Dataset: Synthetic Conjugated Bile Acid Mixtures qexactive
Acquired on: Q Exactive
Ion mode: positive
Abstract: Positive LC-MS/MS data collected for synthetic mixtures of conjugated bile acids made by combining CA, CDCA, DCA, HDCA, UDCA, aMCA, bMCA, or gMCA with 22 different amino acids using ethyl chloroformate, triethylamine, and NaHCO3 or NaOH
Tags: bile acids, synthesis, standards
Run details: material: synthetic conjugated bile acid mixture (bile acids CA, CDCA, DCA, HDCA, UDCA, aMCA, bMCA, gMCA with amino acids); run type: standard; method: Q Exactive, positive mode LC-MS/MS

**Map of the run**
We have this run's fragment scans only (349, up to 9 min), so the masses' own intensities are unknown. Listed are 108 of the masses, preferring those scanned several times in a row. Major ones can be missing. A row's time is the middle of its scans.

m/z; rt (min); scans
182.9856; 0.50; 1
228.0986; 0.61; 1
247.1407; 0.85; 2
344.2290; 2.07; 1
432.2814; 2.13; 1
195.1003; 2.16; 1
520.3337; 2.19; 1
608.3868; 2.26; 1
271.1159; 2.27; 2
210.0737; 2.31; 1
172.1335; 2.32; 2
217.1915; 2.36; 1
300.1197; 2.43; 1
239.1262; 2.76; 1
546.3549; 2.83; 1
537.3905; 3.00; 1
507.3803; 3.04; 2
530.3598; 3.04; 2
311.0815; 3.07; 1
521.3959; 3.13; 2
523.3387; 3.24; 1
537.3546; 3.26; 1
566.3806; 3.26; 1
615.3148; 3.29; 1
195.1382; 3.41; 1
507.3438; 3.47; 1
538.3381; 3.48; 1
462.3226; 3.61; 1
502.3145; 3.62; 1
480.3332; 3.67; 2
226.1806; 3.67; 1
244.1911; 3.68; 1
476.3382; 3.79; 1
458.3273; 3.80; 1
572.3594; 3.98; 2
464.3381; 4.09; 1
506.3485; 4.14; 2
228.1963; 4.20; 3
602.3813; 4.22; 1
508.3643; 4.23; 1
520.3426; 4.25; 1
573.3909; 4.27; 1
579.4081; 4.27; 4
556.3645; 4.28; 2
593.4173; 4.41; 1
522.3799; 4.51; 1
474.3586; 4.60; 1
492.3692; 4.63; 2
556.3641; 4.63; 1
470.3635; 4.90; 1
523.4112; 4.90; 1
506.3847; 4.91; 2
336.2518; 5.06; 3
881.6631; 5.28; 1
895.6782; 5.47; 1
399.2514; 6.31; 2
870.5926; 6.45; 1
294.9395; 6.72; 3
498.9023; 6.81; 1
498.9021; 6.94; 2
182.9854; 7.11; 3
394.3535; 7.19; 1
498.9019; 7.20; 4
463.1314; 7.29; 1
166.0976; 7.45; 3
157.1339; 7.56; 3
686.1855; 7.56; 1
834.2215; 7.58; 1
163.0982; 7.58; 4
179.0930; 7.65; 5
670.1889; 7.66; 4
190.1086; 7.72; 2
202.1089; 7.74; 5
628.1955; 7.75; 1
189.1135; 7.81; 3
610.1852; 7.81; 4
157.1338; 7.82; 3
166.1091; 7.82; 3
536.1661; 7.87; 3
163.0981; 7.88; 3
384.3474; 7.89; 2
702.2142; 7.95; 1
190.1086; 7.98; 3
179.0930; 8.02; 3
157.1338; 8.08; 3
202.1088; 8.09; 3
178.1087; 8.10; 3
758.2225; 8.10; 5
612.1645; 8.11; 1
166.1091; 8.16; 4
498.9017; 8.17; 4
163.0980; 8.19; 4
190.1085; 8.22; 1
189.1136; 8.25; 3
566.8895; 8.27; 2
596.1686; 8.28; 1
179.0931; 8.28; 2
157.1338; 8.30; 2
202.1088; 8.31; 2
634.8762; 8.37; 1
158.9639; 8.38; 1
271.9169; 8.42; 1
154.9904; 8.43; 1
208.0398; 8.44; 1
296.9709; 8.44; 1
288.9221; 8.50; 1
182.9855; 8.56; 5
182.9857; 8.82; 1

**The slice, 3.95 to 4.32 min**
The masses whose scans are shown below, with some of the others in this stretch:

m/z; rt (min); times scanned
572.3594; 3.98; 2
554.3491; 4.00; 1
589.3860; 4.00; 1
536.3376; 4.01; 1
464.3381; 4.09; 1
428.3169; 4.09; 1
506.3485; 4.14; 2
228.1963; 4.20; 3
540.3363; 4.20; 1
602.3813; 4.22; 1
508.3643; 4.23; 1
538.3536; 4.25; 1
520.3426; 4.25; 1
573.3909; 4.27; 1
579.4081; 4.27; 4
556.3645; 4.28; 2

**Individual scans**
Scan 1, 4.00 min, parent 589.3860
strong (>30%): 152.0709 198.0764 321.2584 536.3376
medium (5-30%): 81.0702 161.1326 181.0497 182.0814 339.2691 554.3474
C33H53N2O7+; most likely C33H49NO7 as [M+NH4]+. No structure assigned. Estimated probability 0.99. Likely class: Steroids and steroid derivatives.
Candidates for C33H49NO7 [M+NH4]+, with the chance of each:
Ldopa-udca, CC(CCC(=O)NC(Cc1ccc(O)c(O)c1)C(=O)O)C1CCC2C3C(O)CC4CC(O)CCC4(C)C3CCC12C 22%
Ldopa-hdca, CC(CCC(=O)NC(Cc1ccc(O)c(O)c1)C(=O)O)C1CCC2C3CC(O)C4CC(O)CCC4(C)C3CCC12C (in silico) 11%
Ldopa-dca, CC(CCC(=O)NC(Cc1ccc(O)c(O)c1)C(=O)O)C1CCC2C3CCC4CC(O)CCC4(C)C3CC(O)C12C 8%
something else 59%
Peaks:
554.3474 C33H48NO6+
536.3376 C33H46NO5+
339.2691 C24H35O+
321.2584 C24H33+
198.0764 C9H12NO4+
182.0814 C9H12NO3+
181.0497 C9H9O4+
161.1326 C12H17+
152.0709 C8H10NO2+
81.0702 C6H9+

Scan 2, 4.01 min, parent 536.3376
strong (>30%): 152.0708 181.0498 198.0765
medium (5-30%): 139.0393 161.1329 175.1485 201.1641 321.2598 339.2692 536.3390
Comes out with scan 1, and the two masses fit one molecule, C33H49NO7, as [M+NH4]+ there and [M+H-2H2O]+ here. The ion is then C33H46NO5+.
Peaks:
536.3390 C33H46NO5+ precursor
339.2692 C24H35O+
201.1641 C15H21+
198.0765 C9H12NO4+
181.0498 C9H9O4+
175.1485 C13H19+
161.1329 C12H17+
152.0708 C8H10NO2+
139.0393 C7H7O3+

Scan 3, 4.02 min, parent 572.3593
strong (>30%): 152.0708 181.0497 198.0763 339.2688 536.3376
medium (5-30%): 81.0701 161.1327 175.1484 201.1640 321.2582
Appears at about the same time as scan 1, and together they fit one molecule, C33H49NO7, as [M+NH4]+ there and [M+H]+ here. Ldopa-udca, CC(CCC(=O)NC(Cc1ccc(O)c(O)c1)C(=O)O)C1CCC2C3C(O)CC4CC(O)CCC4(C)C3CCC12C or a close isomer (C33H49NO7, [M+H]+). Estimated probability 0.94.
Peaks:
536.3376 C33H46NO5+
339.2688 C24H35O+
321.2582 C24H33+
201.1640 C15H21+
198.0763 C9H12NO4+
181.0497 C9H9O4+
175.1484 C13H19+
161.1327 C12H17+
152.0708 C8H10NO2+
81.0701 C6H9+

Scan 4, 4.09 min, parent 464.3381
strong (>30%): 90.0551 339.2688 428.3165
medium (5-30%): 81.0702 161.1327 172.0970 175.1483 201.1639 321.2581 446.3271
[M+H]+ of C27H45NO5; probably Ala-DCA, CC(NC(=O)CCC(C)C1CCC2C3CCC4CC(O)CCC4(C)C3CC(O)C12C)C(=O)O or a near isomer. Estimated probability 0.90. Likely class: Steroids and steroid derivatives.
Peaks:
446.3271 C27H44NO4+
428.3165 C27H42NO3+
339.2688 C24H35O+
321.2581 C24H33+
201.1639 C15H21+
175.1483 C13H19+
172.0970 C8H14NO3+
161.1327 C12H17+
90.0551 C3H8NO2+
81.0702 C6H9+

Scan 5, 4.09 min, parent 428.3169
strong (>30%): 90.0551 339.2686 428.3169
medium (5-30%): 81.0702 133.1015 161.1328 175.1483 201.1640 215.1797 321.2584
Comes out with scan 4, and together they fit one molecule, C27H45NO5, as [M+H]+ there and [M+H-2H2O]+ here. That would make the ion C27H42NO3+.
Peaks:
428.3169 C27H42NO3+ precursor
339.2686 C24H35O+
321.2584 C24H33+
215.1797 C16H23+
201.1640 C15H21+
175.1483 C13H19+
161.1328 C12H17+
133.1015 C10H13+
90.0551 C3H8NO2+
81.0702 C6H9+

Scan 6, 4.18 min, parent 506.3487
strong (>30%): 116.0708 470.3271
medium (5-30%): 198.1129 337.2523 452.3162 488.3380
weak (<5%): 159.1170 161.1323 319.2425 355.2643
Pro-gMCA, C29H47NO6, [M+H]+, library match (level 2). SMILES C12CC(O)CCC1(C)C1CCC3(C)C(C(C)CCC(=O)N4CCCC4C(=O)O)CCC3C1C(O)C2O.
Peaks:
488.3380 C29H46NO5+
470.3271 C29H44NO4+
452.3162 C29H42NO3+
355.2643 C24H35O2+
198.1129 C10H16NO3+
161.1323 C12H17+
159.1170 C12H15+
116.0708 C5H10NO2+

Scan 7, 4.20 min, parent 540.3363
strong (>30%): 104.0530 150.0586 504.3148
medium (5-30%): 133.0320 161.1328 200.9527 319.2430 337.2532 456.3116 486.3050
C29H50NO6S+; most likely C29H49NO6S as [M+H]+. No structure assigned. Estimated probability 0.98. Likely class: Steroids and steroid derivatives.
Peaks:
504.3148 C29H46NO4S+
486.3050 C29H44NO3S+
456.3116 C28H42NO4+
161.1328 C12H17+
150.0586 C5H12NO2S+
133.0320 C5H9O2S+
104.0530 C4H10NS+

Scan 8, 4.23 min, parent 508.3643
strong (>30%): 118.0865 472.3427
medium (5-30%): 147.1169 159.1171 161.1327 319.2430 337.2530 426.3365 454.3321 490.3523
C29H50NO6+; most likely C29H49NO6 as [M+H]+. No structure assigned. Estimated probability 0.94. Likely class: Steroids and steroid derivatives.
Peaks:
490.3523 C29H48NO5+
472.3427 C29H46NO4+
454.3321 C29H44NO3+
426.3365 C28H44NO2+
161.1327 C12H17+
159.1171 C12H15+
147.1169 C11H15+
118.0865 C5H12NO2+

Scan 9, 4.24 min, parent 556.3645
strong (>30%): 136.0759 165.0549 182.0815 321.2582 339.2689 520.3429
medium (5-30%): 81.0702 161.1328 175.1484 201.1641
Tyr-DCA, CC(CCC(=O)NC(Cc1ccc(O)cc1)C(=O)O)C1CCC2C3CCC4CC(O)CCC4(C)C3CC(O)C12C or a close isomer (C33H49NO6, [M+H]+). Estimated probability 0.97. Likely class: Steroids and steroid derivatives.
Candidates for C33H49NO6 [M+H]+, with the chance of each:
Tyr-DCA, CC(CCC(=O)NC(Cc1ccc(O)cc1)C(=O)O)C1CCC2C3CCC4CC(O)CCC4(C)C3CC(O)C12C 25%
Tyr-CDCA, CC(CCC(=O)NC(Cc1ccc(O)cc1)C(=O)O)C1CCC2C3C(O)CC4CC(O)CCC4(C)C3CCC12C 8%
something else 67%
Peaks:
520.3429 C33H46NO4+
339.2689 C24H35O+
321.2582 C24H33+
201.1641 C15H21+
182.0815 C9H12NO3+
175.1484 C13H19+
165.0549 C9H9O3+
161.1328 C12H17+
136.0759 C8H10NO+
81.0702 C6H9+

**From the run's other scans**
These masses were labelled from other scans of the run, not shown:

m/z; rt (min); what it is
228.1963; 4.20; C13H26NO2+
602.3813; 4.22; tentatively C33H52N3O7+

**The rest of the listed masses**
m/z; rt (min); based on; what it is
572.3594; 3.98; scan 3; Ldopa-udca or an isomer, C33H49NO7 [M+H]+
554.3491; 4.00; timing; probably [M+H-H2O]+ of the molecule that gives 572.3594 (Ldopa-udca or an isomer)
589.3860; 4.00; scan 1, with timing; probably [M+NH4]+ of the molecule that gives 572.3594 (Ldopa-udca or an isomer)
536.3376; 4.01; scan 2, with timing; probably [M+H-2H2O]+ of the molecule that gives 572.3594 (Ldopa-udca or an isomer)
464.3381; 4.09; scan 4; likely Ala-DCA or an isomer, C27H45NO5 [M+H]+
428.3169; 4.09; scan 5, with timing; probably [M+H-2H2O]+ of the molecule that gives 464.3381 (likely Ala-DCA or an isomer)
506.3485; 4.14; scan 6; putatively Pro-gMCA, C29H47NO6 [M+H]+
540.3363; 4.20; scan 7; probably C29H49NO6S [M+H]+
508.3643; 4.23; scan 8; probably C29H49NO6 [M+H]+
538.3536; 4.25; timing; probably [M+H-H2O]+ of the molecule that gives 556.3645 (Tyr-DCA or an isomer)
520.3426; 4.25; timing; probably [M+H-2H2O]+ of the molecule that gives 556.3645 (Tyr-DCA or an isomer)
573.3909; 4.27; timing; probably [M+NH4]+ of the molecule that gives 556.3645 (Tyr-DCA or an isomer)
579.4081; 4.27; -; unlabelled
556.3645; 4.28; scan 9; Tyr-DCA or an isomer, C33H49NO6 [M+H]+

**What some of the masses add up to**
- At 3.98 min, 4 masses probably come from one molecule, Ldopa-udca or an isomer (C33H49NO7): 572.3594 [M+H]+, 589.3860 [M+NH4]+, 554.3491 [M+H-H2O]+ and 536.3376 [M+H-2H2O]+.
- At 4.09 min, 2 masses probably come from one molecule, likely Ala-DCA or an isomer (C27H45NO5): 464.3381 [M+H]+ and 428.3169 [M+H-2H2O]+.
- At 4.28 min, 4 masses probably come from one molecule, Tyr-DCA or an isomer (C33H49NO6): 556.3645 [M+H]+, 573.3909 [M+NH4]+, 538.3536 [M+H-H2O]+ and 520.3426 [M+H-2H2O]+.